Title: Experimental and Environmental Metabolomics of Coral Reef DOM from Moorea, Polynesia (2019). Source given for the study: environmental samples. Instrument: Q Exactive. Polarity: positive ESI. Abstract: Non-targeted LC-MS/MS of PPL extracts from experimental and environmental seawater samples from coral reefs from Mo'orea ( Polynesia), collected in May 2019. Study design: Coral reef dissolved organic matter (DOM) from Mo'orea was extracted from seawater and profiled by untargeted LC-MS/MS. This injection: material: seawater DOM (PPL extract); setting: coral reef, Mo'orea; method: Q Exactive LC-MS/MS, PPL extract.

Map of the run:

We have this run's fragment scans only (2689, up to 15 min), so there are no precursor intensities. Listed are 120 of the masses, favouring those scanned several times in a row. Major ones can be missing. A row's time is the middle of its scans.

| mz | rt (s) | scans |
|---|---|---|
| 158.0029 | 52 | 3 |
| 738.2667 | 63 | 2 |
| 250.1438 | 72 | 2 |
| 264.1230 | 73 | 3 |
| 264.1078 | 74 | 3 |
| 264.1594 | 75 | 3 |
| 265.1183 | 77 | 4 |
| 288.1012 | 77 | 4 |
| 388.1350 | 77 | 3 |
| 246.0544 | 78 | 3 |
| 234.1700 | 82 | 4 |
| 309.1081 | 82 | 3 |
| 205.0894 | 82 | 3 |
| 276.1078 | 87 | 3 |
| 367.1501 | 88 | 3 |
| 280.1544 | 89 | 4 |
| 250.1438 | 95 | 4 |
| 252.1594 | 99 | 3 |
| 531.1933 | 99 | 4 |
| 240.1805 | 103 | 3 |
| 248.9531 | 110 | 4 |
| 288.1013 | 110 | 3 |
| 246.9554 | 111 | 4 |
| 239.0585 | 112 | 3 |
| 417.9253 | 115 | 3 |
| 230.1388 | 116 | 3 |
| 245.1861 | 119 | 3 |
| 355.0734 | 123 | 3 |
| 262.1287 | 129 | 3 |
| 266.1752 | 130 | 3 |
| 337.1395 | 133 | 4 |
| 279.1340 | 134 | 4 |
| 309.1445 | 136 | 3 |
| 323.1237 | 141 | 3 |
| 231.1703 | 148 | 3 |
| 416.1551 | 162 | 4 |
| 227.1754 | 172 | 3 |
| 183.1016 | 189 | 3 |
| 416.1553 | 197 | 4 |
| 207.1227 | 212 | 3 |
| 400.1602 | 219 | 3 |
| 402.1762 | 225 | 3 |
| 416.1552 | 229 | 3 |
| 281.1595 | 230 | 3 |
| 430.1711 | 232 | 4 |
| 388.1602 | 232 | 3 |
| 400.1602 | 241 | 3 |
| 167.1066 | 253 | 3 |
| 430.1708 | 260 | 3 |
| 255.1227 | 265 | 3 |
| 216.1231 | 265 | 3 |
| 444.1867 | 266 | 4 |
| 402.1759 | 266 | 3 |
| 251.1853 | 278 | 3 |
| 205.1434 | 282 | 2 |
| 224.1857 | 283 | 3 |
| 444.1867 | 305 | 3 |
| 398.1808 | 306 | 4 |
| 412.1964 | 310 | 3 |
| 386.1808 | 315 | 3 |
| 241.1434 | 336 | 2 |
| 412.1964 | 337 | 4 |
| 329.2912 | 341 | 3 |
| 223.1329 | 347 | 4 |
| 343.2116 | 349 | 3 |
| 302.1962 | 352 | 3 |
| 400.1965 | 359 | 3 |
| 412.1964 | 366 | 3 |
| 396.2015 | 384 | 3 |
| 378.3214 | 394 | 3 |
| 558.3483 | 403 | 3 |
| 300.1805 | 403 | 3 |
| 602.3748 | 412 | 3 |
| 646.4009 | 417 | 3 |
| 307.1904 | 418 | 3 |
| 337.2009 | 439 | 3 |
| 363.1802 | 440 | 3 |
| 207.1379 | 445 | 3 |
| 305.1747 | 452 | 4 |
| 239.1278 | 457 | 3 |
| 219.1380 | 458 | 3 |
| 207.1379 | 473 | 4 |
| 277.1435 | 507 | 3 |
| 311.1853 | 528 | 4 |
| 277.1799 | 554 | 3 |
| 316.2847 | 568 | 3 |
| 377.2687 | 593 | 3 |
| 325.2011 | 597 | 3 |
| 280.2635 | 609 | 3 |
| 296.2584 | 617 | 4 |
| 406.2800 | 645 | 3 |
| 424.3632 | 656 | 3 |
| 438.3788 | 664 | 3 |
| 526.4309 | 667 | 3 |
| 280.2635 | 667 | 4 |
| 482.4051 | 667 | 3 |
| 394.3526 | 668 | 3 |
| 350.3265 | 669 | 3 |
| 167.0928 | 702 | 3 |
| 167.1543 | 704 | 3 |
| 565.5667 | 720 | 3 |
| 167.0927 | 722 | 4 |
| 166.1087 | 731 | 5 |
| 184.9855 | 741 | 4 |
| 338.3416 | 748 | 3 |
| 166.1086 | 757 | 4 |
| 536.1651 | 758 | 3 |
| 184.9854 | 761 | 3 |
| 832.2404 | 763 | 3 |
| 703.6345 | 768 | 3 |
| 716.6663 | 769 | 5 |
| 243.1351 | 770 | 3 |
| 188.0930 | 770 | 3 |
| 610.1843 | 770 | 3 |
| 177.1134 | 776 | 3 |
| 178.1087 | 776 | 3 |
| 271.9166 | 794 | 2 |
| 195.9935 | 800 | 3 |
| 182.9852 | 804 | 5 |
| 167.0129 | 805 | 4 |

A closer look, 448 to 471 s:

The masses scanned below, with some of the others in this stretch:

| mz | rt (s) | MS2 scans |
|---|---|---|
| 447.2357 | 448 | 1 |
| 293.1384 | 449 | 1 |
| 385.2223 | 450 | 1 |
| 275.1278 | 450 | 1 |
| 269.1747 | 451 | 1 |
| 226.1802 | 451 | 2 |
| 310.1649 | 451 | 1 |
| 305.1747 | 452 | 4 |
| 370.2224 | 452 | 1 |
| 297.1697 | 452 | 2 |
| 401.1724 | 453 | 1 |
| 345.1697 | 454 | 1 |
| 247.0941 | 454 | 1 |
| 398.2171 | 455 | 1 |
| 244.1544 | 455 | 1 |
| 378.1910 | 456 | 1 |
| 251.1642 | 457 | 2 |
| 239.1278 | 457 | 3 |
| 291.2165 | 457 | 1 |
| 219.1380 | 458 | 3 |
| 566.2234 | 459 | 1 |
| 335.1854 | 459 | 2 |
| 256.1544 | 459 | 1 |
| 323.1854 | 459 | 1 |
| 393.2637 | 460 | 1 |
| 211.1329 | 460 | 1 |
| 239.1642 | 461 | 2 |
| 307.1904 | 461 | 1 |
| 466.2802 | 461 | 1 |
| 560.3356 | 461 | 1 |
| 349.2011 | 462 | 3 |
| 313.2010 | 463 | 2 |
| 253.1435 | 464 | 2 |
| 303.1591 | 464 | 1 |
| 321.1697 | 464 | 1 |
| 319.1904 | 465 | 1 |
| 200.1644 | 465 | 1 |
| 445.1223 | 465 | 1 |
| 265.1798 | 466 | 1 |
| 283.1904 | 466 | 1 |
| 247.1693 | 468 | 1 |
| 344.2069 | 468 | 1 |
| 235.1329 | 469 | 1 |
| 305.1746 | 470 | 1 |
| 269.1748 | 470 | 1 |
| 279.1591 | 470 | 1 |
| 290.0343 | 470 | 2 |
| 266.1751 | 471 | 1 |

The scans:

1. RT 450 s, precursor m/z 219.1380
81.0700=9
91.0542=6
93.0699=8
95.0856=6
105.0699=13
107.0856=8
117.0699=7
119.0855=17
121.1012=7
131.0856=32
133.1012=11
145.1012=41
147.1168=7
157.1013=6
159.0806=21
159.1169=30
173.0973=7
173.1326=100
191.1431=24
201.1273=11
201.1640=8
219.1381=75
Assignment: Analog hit: parthenolide | C=C1C(=O)OC2C1CCC(C)=CCCC1(C)OC21 | [M+H-H2O]+ | delta -12.0000 | -C. (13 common, 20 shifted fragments) Ion formula C14H19O2+. The formula is firmer than the structure.
Peak assignments:
81.0700 = C6H9+ loss of C8H10O2
91.0542 = C7H7+ loss of C7H12O2
93.0699 = C7H9+ loss of C7H10O2
95.0856 = C7H11+ loss of C7H8O2
105.0699 = C8H9+ loss of C6H10O2
107.0856 = C8H11+ loss of C6H8O2
117.0699 = C9H9+ loss of C5H10O2
119.0855 = C9H11+ loss of C5H8O2
131.0856 = C10H11+ loss of C4H8O2
133.1012 = C10H13+ loss of C4H6O2
145.1012 = C11H13+ loss of C3H6O2
147.1168 = C11H15+ loss of C3H4O2
157.1013 = C12H13+ loss of C2H6O2
159.0806 = C11H11O+ loss of C3H8O
159.1169 = C12H15+ loss of C2H4O2
173.1326 = C13H17+ loss of CH2O2
191.1431 = C13H19O+ loss of CO
201.1273 = C14H17O+ loss of H2O
219.1381 = precursor

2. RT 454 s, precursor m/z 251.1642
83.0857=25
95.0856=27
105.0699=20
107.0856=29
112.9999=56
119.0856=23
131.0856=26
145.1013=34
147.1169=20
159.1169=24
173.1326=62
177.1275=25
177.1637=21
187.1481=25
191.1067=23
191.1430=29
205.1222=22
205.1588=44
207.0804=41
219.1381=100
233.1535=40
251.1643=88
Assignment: The ion is C15H23O3+.
Peak assignments:
83.0857 = C6H11+ loss of C9H12O3
95.0856 = C7H11+ loss of C8H12O3
105.0699 = C8H9+ loss of C7H14O3
107.0856 = C8H11+ loss of C7H12O3
119.0856 = C9H11+ loss of C6H12O3
131.0856 = C10H11+ loss of C5H12O3
145.1013 = C11H13+ loss of C4H10O3
147.1169 = C11H15+ loss of C4H8O3
159.1169 = C12H15+ loss of C3H8O3
173.1326 = C13H17+ loss of C2H6O3
177.1275 = C12H17O+ loss of C3H6O2
177.1637 = C13H21+ loss of C2H2O3
187.1481 = C14H19+ loss of CH2O2 + H2O
191.1067 = C12H15O2+ loss of C3H8O
191.1430 = C13H19O+ loss of C2H4O2
205.1222 = C13H17O2+ loss of C2H6O
205.1588 = C14H21O+ loss of CH2O2
219.1381 = C14H19O2+ loss of CH4O
233.1535 = C15H21O2+ loss of H2O
251.1643 = precursor

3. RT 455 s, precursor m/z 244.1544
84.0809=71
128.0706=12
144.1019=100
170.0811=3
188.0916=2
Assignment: [M+H]+ of Icaridin acid (C12H21NO4); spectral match. CCC(C)OC(=O)N1CCCCC1CC(=O)O.
Peak assignments:
84.0809 = C5H10N+ tetrahydropyridinium (piperidine type)
128.0706 = C6H10NO2+ loss of C6H12O2
144.1019 = C7H14NO2+ from *N1CCCCC1CC(=O)O
170.0811 = C8H12NO3+ from *C(=O)N1CCCCC1CC(=O)O
188.0916 = C8H14NO4+ from *OC(=O)N1CCCCC1CC(=O)O

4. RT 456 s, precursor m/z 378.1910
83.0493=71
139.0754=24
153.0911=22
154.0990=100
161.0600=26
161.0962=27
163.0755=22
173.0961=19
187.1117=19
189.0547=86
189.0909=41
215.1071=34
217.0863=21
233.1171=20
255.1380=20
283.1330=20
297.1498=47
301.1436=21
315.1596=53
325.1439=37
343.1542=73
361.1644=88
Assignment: Likely formula C20H24O6 ([M+NH4]+, ion C20H28NO6+).
Peak assignments:
83.0493 = C5H7O+
139.0754 = C8H11O2+
153.0911 = C9H13O2+
161.0600 = C10H9O2+
161.0962 = C11H13O+
163.0755 = C10H11O2+
173.0961 = C12H13O+
187.1117 = C13H15O+ loss of C7H13NO5
189.0547 = C11H9O3+ loss of C9H19NO3
189.0909 = C12H13O2+ loss of C8H15NO4
215.1071 = C14H15O2+ loss of C6H13NO4
217.0863 = C13H13O3+ loss of C7H15NO3
233.1171 = C14H17O3+ loss of C6H11NO3
255.1380 = C17H19O2+ loss of C3H9NO4
283.1330 = C18H19O3+
301.1436 = C18H21O4+ loss of C2H7NO2
315.1596 = C19H23O4+ loss of CH5NO2
325.1439 = C20H21O4+ loss of 2 H2O + NH3
343.1542 = C20H23O5+ loss of H2O + NH3
361.1644 = C20H25O6+ loss of NH3

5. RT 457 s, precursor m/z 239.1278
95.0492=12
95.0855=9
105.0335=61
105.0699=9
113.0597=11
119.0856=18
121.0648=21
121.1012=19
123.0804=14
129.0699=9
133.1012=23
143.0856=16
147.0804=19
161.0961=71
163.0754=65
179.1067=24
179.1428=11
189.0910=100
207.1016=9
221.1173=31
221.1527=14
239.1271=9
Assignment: The ion is C13H19O4+.
Peak assignments:
95.0492 = C6H7O+ loss of C7H12O3
95.0855 = C7H11+ loss of C6H8O4
105.0335 = C7H5O+ loss of C6H14O3
105.0699 = C8H9+ loss of C5H10O4
113.0597 = C6H9O2+ loss of C7H10O2
119.0856 = C9H11+ loss of C4H8O4
121.0648 = C8H9O+ loss of C5H10O3
123.0804 = C8H11O+ loss of C5H8O3
129.0699 = C10H9+
133.1012 = C10H13+ loss of C3H6O4
143.0856 = C11H11+
147.0804 = C10H11O+ loss of C3H8O3
161.0961 = C11H13O+ loss of C2H6O3
163.0754 = C10H11O2+ loss of C3H8O2
179.1067 = C11H15O2+ loss of C2H4O2
189.0910 = C12H13O2+
207.1016 = C12H15O3+ loss of CH4O
221.1173 = C13H17O3+ loss of H2O
239.1271 = precursor

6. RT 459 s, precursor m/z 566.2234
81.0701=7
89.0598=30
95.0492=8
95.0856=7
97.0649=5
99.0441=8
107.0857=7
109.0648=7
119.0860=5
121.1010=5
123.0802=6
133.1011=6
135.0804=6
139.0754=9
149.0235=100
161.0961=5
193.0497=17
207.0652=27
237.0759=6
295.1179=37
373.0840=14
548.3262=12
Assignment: Likely formula C27H32O12 ([M+NH4]+, ion C27H36NO12+).
Peak assignments:
81.0701 = C6H9+
89.0598 = C4H9O2+
95.0492 = C6H7O+
95.0856 = C7H11+
97.0649 = C6H9O+
99.0441 = C5H7O2+
107.0857 = C8H11+
109.0648 = C7H9O+
119.0860 = C9H11+
123.0802 = C8H11O+
133.1011 = C10H13+
135.0804 = C9H11O+
139.0754 = C8H11O2+
149.0235 = C8H5O3+
161.0961 = C11H13O+
193.0497 = C10H9O4+
207.0652 = C11H11O4+
237.0759 = C12H13O5+
295.1179 = C15H19O6+

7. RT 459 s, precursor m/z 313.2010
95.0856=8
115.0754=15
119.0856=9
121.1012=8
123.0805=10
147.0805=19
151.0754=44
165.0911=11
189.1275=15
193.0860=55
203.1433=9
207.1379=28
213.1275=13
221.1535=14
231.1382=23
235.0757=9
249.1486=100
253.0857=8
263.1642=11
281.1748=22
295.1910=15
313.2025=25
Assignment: Likely formula C17H28O5 ([M+H]+, ion C17H29O5+).
Structure candidates for C17H28O5 [M+H]+, most likely first:
Arteether, CCOC1OC2OC3(C)CCC4C(C)CCC(C1C)C24OO3: 0.11
methyl 9-(2-methoxy-3,4-dimethyl-5-oxofuran-2-yl)nonanoate, COC(=O)CCCCCCCCC1(OC)OC(=O)C(C)=C1C: 0.10
none of these: 0.79
Peak assignments:
95.0856 = C7H11+
115.0754 = C6H11O2+ loss of C11H18O3
119.0856 = C9H11+ loss of C8H18O5
123.0805 = C8H11O+ loss of C9H18O4
147.0805 = C10H11O+
151.0754 = C9H11O2+ loss of C8H18O3
165.0911 = C10H13O2+ loss of C7H16O3
203.1433 = C14H19O+
207.1379 = C13H19O2+ loss of C4H10O3
213.1275 = C15H17O+
221.1535 = C14H21O2+ loss of C3H8O3
231.1382 = C15H19O2+
249.1486 = C15H21O3+
263.1642 = C16H23O3+
281.1748 = C16H25O4+ loss of CH4O
295.1910 = C17H27O4+ loss of H2O
313.2025 = precursor

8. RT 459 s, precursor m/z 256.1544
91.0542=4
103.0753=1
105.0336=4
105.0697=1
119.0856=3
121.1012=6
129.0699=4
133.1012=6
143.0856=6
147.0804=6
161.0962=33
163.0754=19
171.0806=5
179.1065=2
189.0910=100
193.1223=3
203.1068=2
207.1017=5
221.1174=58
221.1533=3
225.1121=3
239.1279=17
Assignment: Likely formula C13H18O4 ([M+NH4]+, ion C13H22NO4+).
Structure candidates for C13H18O4 [M+NH4]+, most likely first:
methyl 2-[3-oxo-2-[(E)-4-oxopent-2-enyl]cyclopentyl]acetate, COC(=O)CC1CCC(=O)C1CC=CC(C)=O: 0.17
none of these: 0.83
Peak assignments:
105.0336 = C7H5O+
133.1012 = C10H13+ loss of C3H9NO4
143.0856 = C11H11+
147.0804 = C10H11O+
161.0962 = C11H13O+
163.0754 = C10H11O2+
171.0806 = C12H11O+
189.0910 = C12H13O2+
207.1017 = C12H15O3+
221.1174 = C13H17O3+ loss of H2O + NH3
239.1279 = C13H19O4+ loss of NH3

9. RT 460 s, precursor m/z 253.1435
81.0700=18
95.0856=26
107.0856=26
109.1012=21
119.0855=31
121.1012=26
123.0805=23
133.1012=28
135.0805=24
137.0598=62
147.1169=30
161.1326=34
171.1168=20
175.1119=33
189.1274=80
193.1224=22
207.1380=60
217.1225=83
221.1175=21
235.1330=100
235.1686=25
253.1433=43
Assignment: Likely formula C14H20O4 ([M+H]+, ion C14H21O4+).
Peak assignments:
81.0700 = C6H9+ loss of C8H12O4
95.0856 = C7H11+ loss of C7H10O4
107.0856 = C8H11+ loss of C6H10O4
109.1012 = C8H13+ loss of C6H8O4
119.0855 = C9H11+ loss of C5H10O4
123.0805 = C8H11O+ loss of C6H10O3
133.1012 = C10H13+ loss of C4H8O4
135.0805 = C9H11O+ loss of C5H10O3
137.0598 = C8H9O2+ loss of C6H12O2
147.1169 = C11H15+ loss of C3H6O4
161.1326 = C12H17+ loss of C2H4O4
171.1168 = C13H15+
175.1119 = C12H15O+ loss of C2H6O3
189.1274 = C13H17O+ loss of CH2O2 + H2O
193.1224 = C12H17O2+ loss of C2H4O2
207.1380 = C13H19O2+ loss of CH2O2
217.1225 = C14H17O2+ loss of 2 H2O
221.1175 = C13H17O3+ loss of CH4O
235.1330 = C14H19O3+ loss of H2O
253.1433 = precursor

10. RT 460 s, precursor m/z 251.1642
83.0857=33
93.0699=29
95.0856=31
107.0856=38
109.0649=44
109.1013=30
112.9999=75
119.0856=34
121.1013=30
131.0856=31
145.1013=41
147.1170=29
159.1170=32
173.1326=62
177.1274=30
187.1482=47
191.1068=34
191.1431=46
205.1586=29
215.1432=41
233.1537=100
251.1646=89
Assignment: Likely formula C15H22O3 ([M+H]+, ion C15H23O3+).
Peak assignments:
83.0857 = C6H11+ loss of C9H12O3
93.0699 = C7H9+ loss of C8H14O3
95.0856 = C7H11+ loss of C8H12O3
107.0856 = C8H11+ loss of C7H12O3
109.0649 = C7H9O+ loss of C8H14O2
109.1013 = C8H13+ loss of C7H10O3
119.0856 = C9H11+ loss of C6H12O3
131.0856 = C10H11+ loss of C5H12O3
145.1013 = C11H13+ loss of C4H10O3
147.1170 = C11H15+ loss of C4H8O3
159.1170 = C12H15+ loss of C3H8O3
173.1326 = C13H17+ loss of C2H6O3
177.1274 = C12H17O+ loss of C3H6O2
187.1482 = C14H19+ loss of CH2O2 + H2O
191.1068 = C12H15O2+ loss of C3H8O
191.1431 = C13H19O+ loss of C2H4O2
205.1586 = C14H21O+ loss of CH2O2
215.1432 = C15H19O+ loss of 2 H2O
233.1537 = C15H21O2+ loss of H2O
251.1646 = precursor

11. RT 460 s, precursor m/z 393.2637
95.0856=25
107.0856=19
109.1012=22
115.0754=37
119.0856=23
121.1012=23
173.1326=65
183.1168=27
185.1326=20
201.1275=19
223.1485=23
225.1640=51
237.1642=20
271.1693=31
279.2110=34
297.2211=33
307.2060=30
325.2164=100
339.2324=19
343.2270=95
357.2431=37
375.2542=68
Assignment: The ion is C23H37O5+.
Peak assignments:
95.0856 = C7H11+
107.0856 = C8H11+
109.1012 = C8H13+
115.0754 = C6H11O2+
119.0856 = C9H11+
173.1326 = C13H17+
183.1168 = C14H15+
185.1326 = C14H17+
201.1275 = C14H17O+ loss of C9H20O4
279.2110 = C21H27+
297.2211 = C21H29O+
307.2060 = C22H27O+
325.2164 = C22H29O2+
339.2324 = C23H31O2+ loss of 3 H2O
343.2270 = C22H31O3+
357.2431 = C23H33O3+ loss of 2 H2O
375.2542 = C23H35O4+ loss of H2O

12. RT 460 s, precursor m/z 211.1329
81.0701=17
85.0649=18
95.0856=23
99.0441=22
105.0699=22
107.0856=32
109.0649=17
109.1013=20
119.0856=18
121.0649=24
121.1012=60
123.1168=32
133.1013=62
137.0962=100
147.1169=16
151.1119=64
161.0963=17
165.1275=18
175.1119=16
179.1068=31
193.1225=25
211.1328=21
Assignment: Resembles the [M+H]+ spectrum of Methyl jasmonate (CCC=CCC1C(=O)CCC1CC(=O)OC, m/z 225.1485); the precursor differs by -CH2. (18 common, 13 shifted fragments) Formula C12H18O3, [M+H]+. Probably one CH2 fewer (demethylated form or lower homolog); the site is not known. The formula is firmer than the structure.
Peak assignments:
81.0701 = C6H9+ loss of C6H10O3
85.0649 = C5H9O+ loss of C7H10O2
95.0856 = C7H11+ loss of C5H8O3
105.0699 = C8H9+ loss of C4H10O3
107.0856 = C8H11+ loss of C4H8O3
109.0649 = C7H9O+ loss of C5H10O2
109.1013 = C8H13+ loss of C4H6O3
119.0856 = C9H11+ loss of C3H8O3
123.1168 = C9H15+ loss of C3H4O3
133.1013 = C10H13+ loss of C2H6O3
137.0962 = C9H13O+ loss of C3H6O2
147.1169 = C11H15+ loss of CH2O2 + H2O
151.1119 = C10H15O+ loss of C2H4O2
161.0963 = C11H13O+
165.1275 = C11H17O+ loss of CH2O2
175.1119 = C12H15O+ loss of 2 H2O
179.1068 = C11H15O2+ loss of CH4O
193.1225 = C12H17O2+ loss of H2O
211.1328 = precursor

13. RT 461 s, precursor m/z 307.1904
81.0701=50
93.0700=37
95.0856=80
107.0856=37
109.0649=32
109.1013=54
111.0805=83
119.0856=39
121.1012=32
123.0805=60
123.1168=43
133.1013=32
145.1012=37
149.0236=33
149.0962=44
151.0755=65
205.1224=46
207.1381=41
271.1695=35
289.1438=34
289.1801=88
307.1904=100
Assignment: The ion is C18H27O4+.
Peak assignments:
81.0701 = C6H9+
93.0700 = C7H9+
95.0856 = C7H11+
107.0856 = C8H11+
109.0649 = C7H9O+ loss of C11H18O3
109.1013 = C8H13+ loss of C10H14O4
111.0805 = C7H11O+ loss of C11H16O3
119.0856 = C9H11+ loss of C9H16O4
123.0805 = C8H11O+ loss of C10H16O3
123.1168 = C9H15+ loss of C9H12O4
133.1013 = C10H13+ loss of C8H14O4
145.1012 = C11H13+ loss of C7H14O4
149.0236 = C8H5O3+ loss of C10H22O
149.0962 = C10H13O+ loss of C8H14O3
151.0755 = C9H11O2+ loss of C9H16O2
205.1224 = C13H17O2+ loss of C5H10O2
207.1381 = C13H19O2+ loss of C5H8O2
271.1695 = C18H23O2+ loss of 2 H2O
289.1801 = C18H25O3+ loss of H2O
307.1904 = precursor

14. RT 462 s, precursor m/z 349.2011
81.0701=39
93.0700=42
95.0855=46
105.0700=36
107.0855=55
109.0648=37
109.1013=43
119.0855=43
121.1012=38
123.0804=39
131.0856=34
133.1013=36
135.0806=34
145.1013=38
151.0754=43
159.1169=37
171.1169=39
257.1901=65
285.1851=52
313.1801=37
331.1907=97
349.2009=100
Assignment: Likely formula C20H28O5 ([M+H]+, ion C20H29O5+).
Peak assignments:
81.0701 = C6H9+
93.0700 = C7H9+
95.0855 = C7H11+
105.0700 = C8H9+
107.0855 = C8H11+
109.0648 = C7H9O+
109.1013 = C8H13+
119.0855 = C9H11+
123.0804 = C8H11O+
131.0856 = C10H11+
133.1013 = C10H13+
135.0806 = C9H11O+
145.1013 = C11H13+
151.0754 = C9H11O2+ loss of C11H18O3
159.1169 = C12H15+ loss of C8H14O5
171.1169 = C13H15+ loss of C7H14O5
257.1901 = C18H25O+ loss of C2H4O4
285.1851 = C19H25O2+ loss of CH2O2 + H2O
313.1801 = C20H25O3+ loss of 2 H2O
331.1907 = C20H27O4+ loss of H2O
349.2009 = precursor

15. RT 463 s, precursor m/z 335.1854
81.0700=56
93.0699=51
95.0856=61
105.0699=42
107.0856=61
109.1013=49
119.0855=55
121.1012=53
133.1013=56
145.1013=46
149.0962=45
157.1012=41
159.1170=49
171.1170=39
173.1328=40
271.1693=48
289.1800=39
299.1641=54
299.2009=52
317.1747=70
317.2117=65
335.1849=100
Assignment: The ion is C19H27O5+.
Peak assignments:
81.0700 = C6H9+
93.0699 = C7H9+
95.0856 = C7H11+
105.0699 = C8H9+
107.0856 = C8H11+
109.1013 = C8H13+
119.0855 = C9H11+
133.1013 = C10H13+
145.1013 = C11H13+ loss of C8H14O5
149.0962 = C10H13O+ loss of C9H14O4
157.1012 = C12H13+ loss of C7H14O5
159.1170 = C12H15+ loss of C7H12O5
171.1170 = C13H15+ loss of C6H12O5
173.1328 = C13H17+ loss of C6H10O5
271.1693 = C18H23O2+ loss of CH2O2 + H2O
289.1800 = C18H25O3+ loss of CH2O2
299.1641 = C19H23O3+ loss of 2 H2O
317.1747 = C19H25O4+ loss of H2O
335.1849 = precursor

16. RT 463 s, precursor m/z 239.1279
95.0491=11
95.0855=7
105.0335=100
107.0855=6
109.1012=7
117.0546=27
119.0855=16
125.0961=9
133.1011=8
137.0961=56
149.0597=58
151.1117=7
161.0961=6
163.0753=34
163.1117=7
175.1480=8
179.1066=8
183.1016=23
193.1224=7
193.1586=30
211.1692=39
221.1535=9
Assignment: Elutes with scan 8, and the two masses fit one molecule, C13H18O4, as [M+NH4]+ there and [M+H]+ here. The ion is then C13H19O4+.
Peak assignments:
95.0491 = C6H7O+ loss of C7H12O3
95.0855 = C7H11+ loss of C6H8O4
105.0335 = C7H5O+ loss of C6H14O3
107.0855 = C8H11+ loss of C5H8O4
109.1012 = C8H13+ loss of C5H6O4
117.0546 = C5H9O3+ loss of C8H10O
119.0855 = C9H11+ loss of C4H8O4
125.0961 = C8H13O+ loss of C5H6O3
133.1011 = C10H13+ loss of C3H6O4
137.0961 = C9H13O+ loss of C4H6O3
149.0597 = C9H9O2+ loss of C4H10O2
151.1117 = C10H15O+ loss of C3H4O3
161.0961 = C11H13O+ loss of C2H6O3
163.0753 = C10H11O2+ loss of C3H8O2
163.1117 = C11H15O+ loss of C2H4O3
179.1066 = C11H15O2+ loss of C2H4O2
183.1016 = C10H15O3+ loss of C3H4O
193.1224 = C12H17O2+ loss of CH2O2

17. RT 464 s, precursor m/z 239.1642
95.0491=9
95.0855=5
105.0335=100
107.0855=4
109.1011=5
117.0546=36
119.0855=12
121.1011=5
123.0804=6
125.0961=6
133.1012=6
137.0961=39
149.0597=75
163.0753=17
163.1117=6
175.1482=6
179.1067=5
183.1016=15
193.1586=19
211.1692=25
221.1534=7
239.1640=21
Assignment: The ion is C14H23O3+.
Peak assignments:
95.0491 = C6H7O+ loss of C8H16O2
95.0855 = C7H11+ loss of C7H12O3
105.0335 = C7H5O+
107.0855 = C8H11+ loss of C6H12O3
109.1011 = C8H13+ loss of C6H10O3
117.0546 = C5H9O3+ loss of C9H14
119.0855 = C9H11+ loss of C5H12O3
123.0804 = C8H11O+ loss of C6H12O2
125.0961 = C8H13O+ loss of C6H10O2
133.1012 = C10H13+ loss of C4H10O3
137.0961 = C9H13O+ loss of C5H10O2
163.1117 = C11H15O+ loss of C3H8O2
175.1482 = C13H19+ loss of CH2O2 + H2O
179.1067 = C11H15O2+ loss of C3H8O
183.1016 = C10H15O3+ loss of C4H8
193.1586 = C13H21O+ loss of CH2O2
211.1692 = C13H23O2+ loss of CO
221.1534 = C14H21O2+ loss of H2O
239.1640 = precursor

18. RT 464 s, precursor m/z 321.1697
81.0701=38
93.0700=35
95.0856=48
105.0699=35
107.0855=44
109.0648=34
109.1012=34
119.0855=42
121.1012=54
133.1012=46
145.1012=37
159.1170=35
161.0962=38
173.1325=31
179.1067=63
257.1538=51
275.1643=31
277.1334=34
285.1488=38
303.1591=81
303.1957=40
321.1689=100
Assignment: Likely formula C18H24O5 ([M+H]+, ion C18H25O5+).
Peak assignments:
81.0701 = C6H9+
93.0700 = C7H9+
95.0856 = C7H11+
105.0699 = C8H9+
107.0855 = C8H11+
109.0648 = C7H9O+
109.1012 = C8H13+
119.0855 = C9H11+
133.1012 = C10H13+ loss of C8H12O5
145.1012 = C11H13+ loss of C7H12O5
159.1170 = C12H15+ loss of C6H10O5
161.0962 = C11H13O+ loss of C7H12O4
173.1325 = C13H17+ loss of C5H8O5
179.1067 = C11H15O2+ loss of C7H10O3
257.1538 = C17H21O2+ loss of CH2O2 + H2O
275.1643 = C17H23O3+ loss of CH2O2
285.1488 = C18H21O3+ loss of 2 H2O
303.1591 = C18H23O4+ loss of H2O
321.1689 = precursor

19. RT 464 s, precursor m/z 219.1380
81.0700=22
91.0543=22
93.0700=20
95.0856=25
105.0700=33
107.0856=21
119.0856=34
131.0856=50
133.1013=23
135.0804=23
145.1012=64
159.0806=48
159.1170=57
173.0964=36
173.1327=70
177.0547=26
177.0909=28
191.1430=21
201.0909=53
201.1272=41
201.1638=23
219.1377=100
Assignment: The ion is C14H19O2+.
Peak assignments:
81.0700 = C6H9+ loss of C8H10O2
91.0543 = C7H7+ loss of C7H12O2
93.0700 = C7H9+ loss of C7H10O2
95.0856 = C7H11+ loss of C7H8O2
105.0700 = C8H9+ loss of C6H10O2
107.0856 = C8H11+ loss of C6H8O2
119.0856 = C9H11+ loss of C5H8O2
131.0856 = C10H11+ loss of C4H8O2
133.1013 = C10H13+ loss of C4H6O2
135.0804 = C9H11O+ loss of C5H8O
145.1012 = C11H13+ loss of C3H6O2
159.0806 = C11H11O+ loss of C3H8O
159.1170 = C12H15+ loss of C2H4O2
173.0964 = C12H13O+ loss of C2H6O
173.1327 = C13H17+ loss of CH2O2
177.0909 = C11H13O2+ loss of C3H6
191.1430 = C13H19O+ loss of CO
201.1272 = C14H17O+ loss of H2O
219.1377 = precursor

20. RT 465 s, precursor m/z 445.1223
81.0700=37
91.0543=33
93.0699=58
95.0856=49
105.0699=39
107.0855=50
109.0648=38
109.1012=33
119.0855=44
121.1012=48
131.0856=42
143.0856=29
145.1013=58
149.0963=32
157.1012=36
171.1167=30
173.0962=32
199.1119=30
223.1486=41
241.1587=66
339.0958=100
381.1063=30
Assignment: Mass differences fit CH2O2 + H2O to 381.1063. By mass alone: 171.1167 C13H15+, 157.1012 C12H13+, 149.0963 C10H13O+, 145.1013 C11H13+, 143.0856 C11H11+, 131.0856 C10H11+, 119.0855 C9H11+, 109.1012 C8H13+, 109.0648 C7H9O+, 107.0855 C8H11+, 105.0699 C8H9+, 95.0856 C7H11+, 93.0699 C7H9+, 91.0543 C7H7+, 81.0700 C6H9+. Possible markers: 91.0543 (benzyl or tropylium).

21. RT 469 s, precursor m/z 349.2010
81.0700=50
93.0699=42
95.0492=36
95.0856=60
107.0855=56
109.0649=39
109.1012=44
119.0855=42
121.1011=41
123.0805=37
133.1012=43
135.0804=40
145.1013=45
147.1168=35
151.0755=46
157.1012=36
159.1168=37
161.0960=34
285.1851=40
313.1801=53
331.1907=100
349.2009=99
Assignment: Likely formula C20H28O5 ([M+H]+, ion C20H29O5+).
Peak assignments:
81.0700 = C6H9+
93.0699 = C7H9+
95.0492 = C6H7O+
95.0856 = C7H11+
107.0855 = C8H11+
109.0649 = C7H9O+
109.1012 = C8H13+
119.0855 = C9H11+
123.0805 = C8H11O+
133.1012 = C10H13+
135.0804 = C9H11O+
145.1013 = C11H13+
147.1168 = C11H15+
151.0755 = C9H11O2+ loss of C11H18O3
157.1012 = C12H13+ loss of C8H16O5
159.1168 = C12H15+ loss of C8H14O5
161.0960 = C11H13O+ loss of C9H16O4
285.1851 = C19H25O2+ loss of CH2O2 + H2O
313.1801 = C20H25O3+ loss of 2 H2O
331.1907 = C20H27O4+ loss of H2O
349.2009 = precursor

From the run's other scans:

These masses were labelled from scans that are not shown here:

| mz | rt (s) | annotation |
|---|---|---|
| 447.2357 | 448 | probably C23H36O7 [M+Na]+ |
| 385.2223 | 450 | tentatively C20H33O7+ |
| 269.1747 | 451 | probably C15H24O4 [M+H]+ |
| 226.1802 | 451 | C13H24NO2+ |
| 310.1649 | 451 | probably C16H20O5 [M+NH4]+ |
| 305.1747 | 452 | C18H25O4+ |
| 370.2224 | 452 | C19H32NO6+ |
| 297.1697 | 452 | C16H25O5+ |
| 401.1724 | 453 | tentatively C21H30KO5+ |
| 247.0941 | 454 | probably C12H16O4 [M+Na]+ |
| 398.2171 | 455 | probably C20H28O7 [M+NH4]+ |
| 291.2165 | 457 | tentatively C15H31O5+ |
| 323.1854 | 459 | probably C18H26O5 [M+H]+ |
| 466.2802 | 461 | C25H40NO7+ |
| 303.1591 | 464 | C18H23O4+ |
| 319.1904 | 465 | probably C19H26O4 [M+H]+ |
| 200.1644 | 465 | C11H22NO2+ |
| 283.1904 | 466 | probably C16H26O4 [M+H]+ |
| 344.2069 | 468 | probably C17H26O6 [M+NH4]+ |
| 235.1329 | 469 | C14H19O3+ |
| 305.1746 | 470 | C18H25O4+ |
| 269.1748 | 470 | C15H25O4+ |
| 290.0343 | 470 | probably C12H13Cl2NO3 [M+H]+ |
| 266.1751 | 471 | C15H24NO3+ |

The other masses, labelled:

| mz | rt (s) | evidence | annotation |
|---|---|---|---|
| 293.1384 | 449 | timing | probably [M+H]+ of the molecule that gives 310.1649 (C16H20O5) |
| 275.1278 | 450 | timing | probably [M+H-H2O]+ of the molecule that gives 310.1649 (C16H20O5) |
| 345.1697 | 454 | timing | probably [M+H-2H2O]+ of the molecule that gives 398.2171 (C20H28O7) |
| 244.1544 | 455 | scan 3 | putatively Icaridin acid, C12H21NO4 [M+H]+ |
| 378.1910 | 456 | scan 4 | probably C20H24O6 [M+NH4]+ |
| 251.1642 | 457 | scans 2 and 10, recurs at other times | probably C15H22O3 [M+H]+ (perhaps background, or a peak's tail) |
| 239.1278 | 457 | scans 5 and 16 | probably C13H18O4 [M+H]+ |
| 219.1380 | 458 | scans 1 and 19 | C14H19O2+ |
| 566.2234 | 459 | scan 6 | probably C27H32O12 [M+NH4]+ |
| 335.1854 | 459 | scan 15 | C19H27O5+ |
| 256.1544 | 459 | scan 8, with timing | probably [M+NH4]+ of the molecule that gives 239.1278 (C13H18O4) |
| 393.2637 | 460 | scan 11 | C23H37O5+ |
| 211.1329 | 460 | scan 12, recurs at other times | probably C12H18O3 [M+H]+ (perhaps background, or a peak's tail) |
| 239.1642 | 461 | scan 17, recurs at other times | C14H23O3+ (perhaps background, or a peak's tail) |
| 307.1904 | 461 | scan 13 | C18H27O4+ |
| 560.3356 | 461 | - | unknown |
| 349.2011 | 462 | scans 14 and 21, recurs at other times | probably C20H28O5 [M+H]+ (perhaps background, or a peak's tail) |
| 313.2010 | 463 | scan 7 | probably C17H28O5 [M+H]+ |
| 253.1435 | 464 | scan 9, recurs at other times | probably C14H20O4 [M+H]+ (perhaps background, or a peak's tail) |
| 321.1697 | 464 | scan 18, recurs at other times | probably C18H24O5 [M+H]+ (perhaps background, or a peak's tail) |
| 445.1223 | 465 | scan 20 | unknown |
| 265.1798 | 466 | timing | probably [M+H-H2O]+ of the molecule that gives 283.1904 (C16H26O4) |
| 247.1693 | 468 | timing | probably [M+H-2H2O]+ of the molecule that gives 283.1904 (C16H26O4) |
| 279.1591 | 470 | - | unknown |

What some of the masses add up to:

- At 451 s, 3 masses probably come from one molecule, C16H20O5: 310.1649 [M+NH4]+, 293.1384 [M+H]+ and 275.1278 [M+H-H2O]+.
- At 455 s, 2 masses probably come from one molecule, C20H28O7: 398.2171 [M+NH4]+ and 345.1697 [M+H-2H2O]+.
- At 457 s, 2 masses probably come from one molecule, C13H18O4: 239.1278 [M+H]+ and 256.1544 [M+NH4]+.
- At 466 s, 3 masses probably come from one molecule, C16H26O4: 283.1904 [M+H]+, 265.1798 [M+H-H2O]+ and 247.1693 [M+H-2H2O]+.